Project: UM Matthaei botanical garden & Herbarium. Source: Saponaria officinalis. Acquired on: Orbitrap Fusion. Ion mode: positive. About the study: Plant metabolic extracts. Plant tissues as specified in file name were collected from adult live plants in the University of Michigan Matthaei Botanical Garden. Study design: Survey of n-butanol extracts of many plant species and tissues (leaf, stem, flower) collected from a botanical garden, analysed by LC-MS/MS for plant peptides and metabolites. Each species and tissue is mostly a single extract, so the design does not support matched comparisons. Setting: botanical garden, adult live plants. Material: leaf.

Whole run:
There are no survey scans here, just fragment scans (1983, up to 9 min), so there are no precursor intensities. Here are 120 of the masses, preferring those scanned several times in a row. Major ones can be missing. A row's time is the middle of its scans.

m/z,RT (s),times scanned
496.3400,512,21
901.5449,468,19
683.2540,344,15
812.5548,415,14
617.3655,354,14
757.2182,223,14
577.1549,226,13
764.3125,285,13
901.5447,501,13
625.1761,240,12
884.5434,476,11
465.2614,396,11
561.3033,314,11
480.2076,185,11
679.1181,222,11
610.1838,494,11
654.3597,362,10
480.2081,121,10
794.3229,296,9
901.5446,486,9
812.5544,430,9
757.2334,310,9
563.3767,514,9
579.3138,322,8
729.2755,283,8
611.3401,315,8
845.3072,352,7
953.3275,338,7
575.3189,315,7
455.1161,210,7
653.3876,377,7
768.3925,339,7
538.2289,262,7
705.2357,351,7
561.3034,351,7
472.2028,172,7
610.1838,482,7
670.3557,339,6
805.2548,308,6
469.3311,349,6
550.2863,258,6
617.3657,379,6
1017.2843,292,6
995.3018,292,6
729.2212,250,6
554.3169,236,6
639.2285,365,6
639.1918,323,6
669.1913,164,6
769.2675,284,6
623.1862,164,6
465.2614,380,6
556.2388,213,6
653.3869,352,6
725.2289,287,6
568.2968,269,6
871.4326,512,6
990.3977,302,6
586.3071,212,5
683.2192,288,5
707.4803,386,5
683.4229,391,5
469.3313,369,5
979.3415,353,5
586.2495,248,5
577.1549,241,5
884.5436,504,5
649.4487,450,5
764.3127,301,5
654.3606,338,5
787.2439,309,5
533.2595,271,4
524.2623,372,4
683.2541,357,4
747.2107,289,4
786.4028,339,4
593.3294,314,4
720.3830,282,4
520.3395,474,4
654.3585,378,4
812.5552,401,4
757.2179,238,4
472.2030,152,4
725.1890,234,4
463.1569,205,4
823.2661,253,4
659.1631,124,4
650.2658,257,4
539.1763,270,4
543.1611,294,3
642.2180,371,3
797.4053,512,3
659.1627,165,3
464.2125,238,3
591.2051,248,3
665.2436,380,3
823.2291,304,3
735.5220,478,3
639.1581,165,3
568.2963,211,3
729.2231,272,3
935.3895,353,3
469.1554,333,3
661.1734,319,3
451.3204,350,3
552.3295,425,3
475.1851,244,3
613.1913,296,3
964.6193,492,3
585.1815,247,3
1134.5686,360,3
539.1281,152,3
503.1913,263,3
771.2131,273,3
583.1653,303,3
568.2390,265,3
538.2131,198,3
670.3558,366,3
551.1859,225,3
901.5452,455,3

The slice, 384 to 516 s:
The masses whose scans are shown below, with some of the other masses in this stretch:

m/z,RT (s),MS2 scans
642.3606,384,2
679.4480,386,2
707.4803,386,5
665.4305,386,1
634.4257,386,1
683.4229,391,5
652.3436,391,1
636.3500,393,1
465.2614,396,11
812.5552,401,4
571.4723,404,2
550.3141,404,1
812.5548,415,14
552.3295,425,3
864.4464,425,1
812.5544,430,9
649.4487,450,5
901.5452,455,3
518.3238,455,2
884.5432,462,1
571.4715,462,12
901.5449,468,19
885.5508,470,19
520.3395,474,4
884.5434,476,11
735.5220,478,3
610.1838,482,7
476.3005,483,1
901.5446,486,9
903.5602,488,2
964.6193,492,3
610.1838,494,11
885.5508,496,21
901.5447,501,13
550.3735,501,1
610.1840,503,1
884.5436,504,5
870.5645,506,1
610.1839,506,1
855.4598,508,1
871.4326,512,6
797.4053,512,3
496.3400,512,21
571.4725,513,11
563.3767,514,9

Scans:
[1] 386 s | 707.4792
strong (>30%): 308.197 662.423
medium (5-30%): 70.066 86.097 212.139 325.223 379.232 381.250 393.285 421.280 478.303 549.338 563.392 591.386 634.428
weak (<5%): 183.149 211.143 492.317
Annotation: Mass differences fit C2H7N to 662.423. Fragments with one fitting formula: 86.097 C5H12N+.

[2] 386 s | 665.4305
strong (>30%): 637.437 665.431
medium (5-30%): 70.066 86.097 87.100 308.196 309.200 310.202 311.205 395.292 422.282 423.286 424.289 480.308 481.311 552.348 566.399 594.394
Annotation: Mass differences fit CO to 637.437. Fragments with one fitting formula: 86.097 C5H12N+. Commonly read as 86.097 (leucine or isoleucine immonium), though other structures fit.

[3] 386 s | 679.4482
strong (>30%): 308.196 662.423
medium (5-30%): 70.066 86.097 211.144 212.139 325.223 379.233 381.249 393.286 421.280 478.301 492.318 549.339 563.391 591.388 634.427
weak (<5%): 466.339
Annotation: Tentative formulas, best first: C32H63N4O11+ 0.66. If C32H63N4O11+: assigned product ions: 662.423 C32H60N3O11+, 634.427 C31H60N3O10+, 563.391 C28H55N2O9+, 549.339 C26H49N2O10+, 492.318 C24H46NO9+, 478.301 C23H44NO9+, 466.339 C23H48NO8+, 421.280 C21H41O8+, 381.249 C18H37O8+, 379.233 C18H35O8+, 308.196 C16H26N3O3+, 212.139 C10H18N3O2+, 211.144 C11H19N2O2+, 86.097 C5H12N+, 70.066 C4H8N+. Mass differences fit NH3 to 662.423, CH3NO to 634.427.

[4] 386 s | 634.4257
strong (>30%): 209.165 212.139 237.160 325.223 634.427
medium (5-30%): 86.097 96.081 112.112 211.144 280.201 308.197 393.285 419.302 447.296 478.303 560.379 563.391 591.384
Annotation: Fragments with one fitting formula: 112.112 C7H14N+, 96.081 C6H10N+, 86.097 C5H12N+. Commonly read as 86.097 (leucine or isoleucine immonium), though other structures fit.

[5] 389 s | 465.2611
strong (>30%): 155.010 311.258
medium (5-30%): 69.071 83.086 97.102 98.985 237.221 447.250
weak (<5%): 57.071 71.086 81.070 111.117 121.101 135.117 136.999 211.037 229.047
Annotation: Tentatively the lipid LPG 16:1 (C22H43O9P, [M+H-H2O]+).
Annotated peaks: 447.250 C22H40O7P+ (loss of H2O); 311.258 C19H35O3+ (loss of C3H7O5P); 237.221 C16H29O+; 155.010 C3H8O5P+; 98.985 H4O4P+; 97.102 C7H13+; 83.086 C6H11+; 69.071 C5H9+

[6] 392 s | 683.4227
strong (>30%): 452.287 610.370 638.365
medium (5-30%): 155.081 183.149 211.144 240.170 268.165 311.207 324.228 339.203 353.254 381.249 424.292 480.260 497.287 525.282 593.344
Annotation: Tentative formulas, best first: C34H59N4O10+ 0.18. Mass differences fit C2H7N to 638.365. Fragments with one fitting formula: 155.081 C7H11N2O2+.

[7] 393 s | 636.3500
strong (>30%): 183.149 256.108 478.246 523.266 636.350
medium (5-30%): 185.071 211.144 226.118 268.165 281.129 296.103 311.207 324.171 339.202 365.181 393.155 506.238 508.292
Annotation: No annotation.

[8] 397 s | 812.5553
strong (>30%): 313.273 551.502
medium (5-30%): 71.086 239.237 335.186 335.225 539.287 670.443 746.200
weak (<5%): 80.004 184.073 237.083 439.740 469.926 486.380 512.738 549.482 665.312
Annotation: Level 3: SQDG 16:0_16:0 | C41H78O12S | [M+NH4]+. Branching and the place of the chain on the backbone are not determined.
Annotated peaks: 551.502 C35H67O4+; 539.287 C25H47O10S+; 486.380 C27H52NO6+; 335.225 C17H35O4S+; 335.186 C19H27O5+; 313.273 C19H37O3+; 239.237 C16H31O+; 71.086 C5H11+

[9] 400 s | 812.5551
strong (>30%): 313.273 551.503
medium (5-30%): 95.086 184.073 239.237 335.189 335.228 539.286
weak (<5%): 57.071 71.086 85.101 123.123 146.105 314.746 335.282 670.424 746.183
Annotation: The fragments point to sulfoquinovosyldiacylglycerol: SQDG 16:0_16:0, C41H78O12S, [M+NH4]+. Branching and the place of the chain on the backbone are not determined.
Annotated peaks: 551.503 C35H67O4+; 335.189 C16H31O5S+; 313.273 C19H37O3+; 239.237 C16H31O+; 95.086 C7H11+; 57.071 C4H9+

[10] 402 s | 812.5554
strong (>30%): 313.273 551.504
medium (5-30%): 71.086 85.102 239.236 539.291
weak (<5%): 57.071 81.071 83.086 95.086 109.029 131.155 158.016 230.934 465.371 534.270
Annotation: [M+NH4]+ of SQDG 16:0_16:0, C41H78O12S (rule-based lipid annotation).
Annotated peaks: 551.504 C35H67O4+; 313.273 C19H37O3+; 239.236 C16H31O+; 85.102 C6H13+; 71.086 C5H11+

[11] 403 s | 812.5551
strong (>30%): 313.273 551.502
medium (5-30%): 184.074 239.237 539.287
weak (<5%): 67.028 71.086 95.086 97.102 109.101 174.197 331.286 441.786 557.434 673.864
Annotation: SQDG 16:0_16:0, C41H78O12S, [M+NH4]+; sulfoquinovosyldiacylglycerol by its class-specific fragments. The spectrum gives chain length, not branching or attachment site.
Annotated peaks: 551.502 C35H67O4+; 539.287 C25H47O10S+; 313.273 C19H37O3+; 239.237 C16H31O+; 95.086 C7H11+

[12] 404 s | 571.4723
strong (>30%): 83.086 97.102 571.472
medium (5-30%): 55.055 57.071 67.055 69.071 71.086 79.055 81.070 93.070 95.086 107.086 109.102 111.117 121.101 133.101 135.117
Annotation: The ion is C37H63O4+.
Annotated peaks: 571.472 precursor; 135.117 C10H15+; 133.101 C10H13+; 121.101 C9H13+; 111.117 C8H15+; 109.102 C8H13+; 107.086 C8H11+; 97.102 C7H13+; 95.086 C7H11+; 93.070 C7H9+; 83.086 C6H11+; 81.070 C6H9+; 79.055 C6H7+; 71.086 C5H11+; 69.071 C5H9+; 67.055 C5H7+; 57.071 C4H9+; 55.055 C4H7+

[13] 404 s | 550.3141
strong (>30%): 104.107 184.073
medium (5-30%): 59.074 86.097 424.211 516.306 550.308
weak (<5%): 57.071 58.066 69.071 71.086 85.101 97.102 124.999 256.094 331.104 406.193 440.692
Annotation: Tentatively the lipid LPC 18:3;O2 (C26H48NO9P, [M+H]+).
Annotated peaks: 550.308 precursor; 424.211 C18H35NO8P+ (loss of C8H14O); 184.073 C5H15NO4P+; 104.107 C5H14NO+; 86.097 C5H12N+

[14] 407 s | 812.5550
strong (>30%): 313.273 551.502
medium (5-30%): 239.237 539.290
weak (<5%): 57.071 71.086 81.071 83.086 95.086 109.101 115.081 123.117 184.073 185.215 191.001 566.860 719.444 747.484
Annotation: [M+NH4]+ of SQDG 16:0_16:0, C41H78O12S (rule-based lipid annotation). Branching and the place of the chain on the backbone are not determined.
Annotated peaks: 551.502 C35H67O4+; 539.290 C25H47O10S+; 313.273 C19H37O3+; 239.237 C16H31O+; 71.086 C5H11+

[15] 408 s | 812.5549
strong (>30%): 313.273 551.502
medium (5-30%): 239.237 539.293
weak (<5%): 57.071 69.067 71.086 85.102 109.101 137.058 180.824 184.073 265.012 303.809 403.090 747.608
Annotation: [M+NH4]+ of SQDG 16:0_16:0, C41H78O12S (rule-based lipid annotation). Branching and the place of the chain on the backbone are not determined.
Annotated peaks: 551.502 C35H67O4+; 313.273 C19H37O3+; 239.237 C16H31O+; 109.101 C8H13+; 71.086 C5H11+

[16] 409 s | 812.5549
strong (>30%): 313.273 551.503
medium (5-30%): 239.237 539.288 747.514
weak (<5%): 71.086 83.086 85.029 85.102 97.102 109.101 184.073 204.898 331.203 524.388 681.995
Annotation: Fragments are those of a sulfoquinovosyldiacylglycerol. Mass fits SQDG 16:0_16:0, C41H78O12S, as [M+NH4]+. Branching and the place of the chain on the backbone are not determined.
Annotated peaks: 551.503 C35H67O4+; 539.288 C25H47O10S+; 313.273 C19H37O3+; 239.237 C16H31O+; 71.086 C5H11+

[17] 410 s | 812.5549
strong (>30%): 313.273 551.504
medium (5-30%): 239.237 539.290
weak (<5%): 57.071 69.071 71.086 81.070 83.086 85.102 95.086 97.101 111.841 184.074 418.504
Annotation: The fragments point to sulfoquinovosyldiacylglycerol: SQDG 16:0_16:0, C41H78O12S, [M+NH4]+. Branching and the place of the chain on the backbone are not determined.
Annotated peaks: 551.504 C35H67O4+; 539.290 C25H47O10S+; 313.273 C19H37O3+; 239.237 C16H31O+; 95.086 C7H11+

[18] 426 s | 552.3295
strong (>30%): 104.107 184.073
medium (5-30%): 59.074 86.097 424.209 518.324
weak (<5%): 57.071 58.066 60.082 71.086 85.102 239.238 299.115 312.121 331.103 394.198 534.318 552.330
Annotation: Tentatively the lipid LPC 18:2;O2 (C26H50NO9P, [M+H]+).
Annotated peaks: 552.330 precursor; 534.318 C26H49NO8P+ (loss of H2O); 424.209 C18H35NO8P+ (loss of C8H16O); 312.121 C11H23NO7P+; 184.073 C5H15NO4P+; 104.107 C5H14NO+; 86.097 C5H12N+

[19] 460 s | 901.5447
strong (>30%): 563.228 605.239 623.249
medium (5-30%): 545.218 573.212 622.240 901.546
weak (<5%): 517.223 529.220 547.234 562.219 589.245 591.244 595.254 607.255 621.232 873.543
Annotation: Tentative composition C55H73N4O7+.
Annotated peaks: 901.546 precursor; 623.249 C35H35N4O7+; 605.239 C35H33N4O6+; 573.212 C34H29N4O5+; 563.228 C33H31N4O5+; 545.218 C33H29N4O4+
Chance of each structure for C55H72N4O7 [M+H]+: C=CC1=C(C)C2=NC1=CC1=NC(=C(CC)C1=CO)C=c1[nH]c3c(c1C)C(=O)C(O)(C(=O)OC)C=3C1=NC(=C2)C(C)C1CCC(=O)OCC=C(C)CCCC(C)CCCC(C)CCCC(C)C, p=0.50; none of these, p=0.50

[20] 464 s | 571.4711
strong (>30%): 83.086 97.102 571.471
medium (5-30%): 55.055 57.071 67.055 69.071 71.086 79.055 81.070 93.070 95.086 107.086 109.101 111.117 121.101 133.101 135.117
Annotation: Tentative composition C37H63O4+.
Annotated peaks: 571.471 precursor; 135.117 C10H15+; 133.101 C10H13+; 121.101 C9H13+; 111.117 C8H15+; 109.101 C8H13+; 107.086 C8H11+; 97.102 C7H13+; 95.086 C7H11+; 93.070 C7H9+; 83.086 C6H11+; 81.070 C6H9+; 79.055 C6H7+; 71.086 C5H11+; 69.071 C5H9+; 67.055 C5H7+; 57.071 C4H9+; 55.055 C4H7+

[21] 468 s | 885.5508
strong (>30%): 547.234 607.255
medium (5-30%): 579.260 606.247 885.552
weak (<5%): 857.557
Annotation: Tentatively Pheophytin-b, C=Cc1c(C)c2cc3nc(c4c5[nH]c(cc6nc(cc1[nH]2)C(C=O)=C6CC)c(C)c5C(=O)C4C(=O)OC)C(CCC(=O)OCC=C(C)CCCC(C)CCCC(C)CCCC(C)C)C3C or a related isomer (C55H72N4O6, [M+H]+). Likely class: Tetrapyrroles and derivatives.
Annotated peaks: 885.552 precursor; 857.557 C54H73N4O5+ (loss of CO); 607.255 C35H35N4O6+; 606.247 C35H34N4O6+•; 579.260 C34H35N4O5+; 547.234 C33H31N4O4+

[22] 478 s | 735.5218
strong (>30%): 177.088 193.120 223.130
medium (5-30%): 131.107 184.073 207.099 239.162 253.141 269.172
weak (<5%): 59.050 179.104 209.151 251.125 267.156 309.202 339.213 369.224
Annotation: Tentative composition C37H76NaO12+. This ion alone may not settle the call.
Annotated peaks: 269.172 C13H26NaO4+; 239.162 C12H24NaO3+; 131.107 C7H15O2+; 59.050 C3H7O+

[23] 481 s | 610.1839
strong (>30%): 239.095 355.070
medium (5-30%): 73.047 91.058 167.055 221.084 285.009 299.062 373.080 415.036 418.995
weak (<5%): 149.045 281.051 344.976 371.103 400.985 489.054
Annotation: Reads as siloxane background ion.

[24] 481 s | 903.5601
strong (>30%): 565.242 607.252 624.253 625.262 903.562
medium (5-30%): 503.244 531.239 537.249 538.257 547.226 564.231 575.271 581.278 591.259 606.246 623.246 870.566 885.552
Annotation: Tentative composition C55H75N4O7+.

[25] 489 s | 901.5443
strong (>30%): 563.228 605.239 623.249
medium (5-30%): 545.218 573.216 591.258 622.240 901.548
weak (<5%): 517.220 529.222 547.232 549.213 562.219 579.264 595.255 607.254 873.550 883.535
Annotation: Tentative composition C55H73N4O7+.
Annotated peaks: 901.548 precursor; 623.249 C35H35N4O7+; 622.240 C35H34N4O7+•; 605.239 C35H33N4O6+; 563.228 C33H31N4O5+; 545.218 C33H29N4O4+
Chance of each structure for C55H72N4O7 [M+H]+: C=CC1=C(C)C2=NC1=CC1=NC(=C(CC)C1=CO)C=c1[nH]c3c(c1C)C(=O)C(O)(C(=O)OC)C=3C1=NC(=C2)C(C)C1CCC(=O)OCC=C(C)CCCC(C)CCCC(C)CCCC(C)C, p=0.50; none of these, p=0.50

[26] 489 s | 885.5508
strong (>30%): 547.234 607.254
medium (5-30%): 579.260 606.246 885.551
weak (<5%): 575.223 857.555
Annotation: Tentatively Pheophytin-b, C=Cc1c(C)c2cc3nc(c4c5[nH]c(cc6nc(cc1[nH]2)C(C=O)=C6CC)c(C)c5C(=O)C4C(=O)OC)C(CCC(=O)OCC=C(C)CCCC(C)CCCC(C)CCCC(C)C)C3C or a related isomer (C55H72N4O6, [M+H]+). Likely class: Tetrapyrroles and derivatives.
Annotated peaks: 885.551 precursor; 607.254 C35H35N4O6+; 606.246 C35H34N4O6+•; 579.260 C34H35N4O5+; 547.234 C33H31N4O4+

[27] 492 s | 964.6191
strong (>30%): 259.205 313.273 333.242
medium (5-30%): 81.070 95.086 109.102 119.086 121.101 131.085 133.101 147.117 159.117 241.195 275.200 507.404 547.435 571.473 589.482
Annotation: Fragments with one fitting formula: 159.117 C12H15+, 147.117 C11H15+, 133.101 C10H13+, 131.085 C10H11+, 121.101 C9H13+, 119.086 C9H11+, 109.102 C8H13+, 95.086 C7H11+, 81.070 C6H9+.

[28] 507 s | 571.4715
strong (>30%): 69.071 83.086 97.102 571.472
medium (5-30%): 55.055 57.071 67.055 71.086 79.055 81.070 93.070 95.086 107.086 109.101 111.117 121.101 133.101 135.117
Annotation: Tentative composition C37H63O4+.
Annotated peaks: 571.472 precursor; 135.117 C10H15+; 133.101 C10H13+; 121.101 C9H13+; 111.117 C8H15+; 109.101 C8H13+; 107.086 C8H11+; 97.102 C7H13+; 95.086 C7H11+; 93.070 C7H9+; 83.086 C6H11+; 81.070 C6H9+; 79.055 C6H7+; 71.086 C5H11+; 69.071 C5H9+; 67.055 C5H7+; 57.071 C4H9+; 55.055 C4H7+

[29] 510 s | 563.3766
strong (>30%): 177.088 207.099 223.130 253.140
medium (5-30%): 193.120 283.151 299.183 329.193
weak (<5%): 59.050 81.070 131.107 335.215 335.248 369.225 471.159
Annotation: Tentative formulas, best first: C27H56NaO10+ 0.37.

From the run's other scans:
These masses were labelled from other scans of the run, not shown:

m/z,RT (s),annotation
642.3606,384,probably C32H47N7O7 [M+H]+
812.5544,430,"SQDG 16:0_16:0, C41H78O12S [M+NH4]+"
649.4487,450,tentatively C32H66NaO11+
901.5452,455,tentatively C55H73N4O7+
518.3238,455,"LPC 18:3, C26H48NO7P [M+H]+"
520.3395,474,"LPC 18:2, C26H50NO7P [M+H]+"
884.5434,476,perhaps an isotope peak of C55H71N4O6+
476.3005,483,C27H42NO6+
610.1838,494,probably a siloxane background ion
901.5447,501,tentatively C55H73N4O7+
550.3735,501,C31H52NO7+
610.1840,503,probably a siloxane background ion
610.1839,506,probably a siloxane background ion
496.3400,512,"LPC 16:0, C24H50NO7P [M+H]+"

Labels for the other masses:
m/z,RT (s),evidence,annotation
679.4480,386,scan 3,unknown
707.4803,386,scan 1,unknown
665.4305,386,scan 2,unknown
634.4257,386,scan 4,unknown
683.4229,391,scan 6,unknown
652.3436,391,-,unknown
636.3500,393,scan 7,unknown
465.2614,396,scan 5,"tentatively LPG 16:1, C22H43O9P [M+H-H2O]+"
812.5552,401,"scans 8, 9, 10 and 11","SQDG 16:0_16:0, C41H78O12S [M+NH4]+"
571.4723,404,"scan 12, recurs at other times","C37H63O4+ (perhaps background, or a peak's tail)"
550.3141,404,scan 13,"tentatively LPC 18:3;O2, C26H48NO9P [M+H]+"
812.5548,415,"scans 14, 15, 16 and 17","SQDG 16:0_16:0, C41H78O12S [M+NH4]+"
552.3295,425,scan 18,"tentatively LPC 18:2;O2, C26H50NO9P [M+H]+"
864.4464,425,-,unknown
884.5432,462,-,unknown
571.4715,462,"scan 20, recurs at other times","tentatively C37H63O4+ (perhaps background, or a peak's tail)"
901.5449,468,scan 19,tentatively C55H73N4O7+
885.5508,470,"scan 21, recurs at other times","tentatively Pheophytin-b or an isomer, C55H72N4O6 [M+H]+ (perhaps background, or a peak's tail)"
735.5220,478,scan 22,tentatively C37H76NaO12+
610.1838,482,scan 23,probably a siloxane background ion
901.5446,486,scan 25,tentatively C55H73N4O7+
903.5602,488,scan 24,tentatively C55H75N4O7+
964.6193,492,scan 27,unknown
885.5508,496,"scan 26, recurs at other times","tentatively Pheophytin-b or an isomer, C55H72N4O6 [M+H]+ (perhaps background, or a peak's tail)"
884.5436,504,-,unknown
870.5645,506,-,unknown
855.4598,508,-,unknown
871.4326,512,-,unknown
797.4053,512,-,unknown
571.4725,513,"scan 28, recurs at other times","tentatively C37H63O4+ (perhaps background, or a peak's tail)"
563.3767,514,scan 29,unknown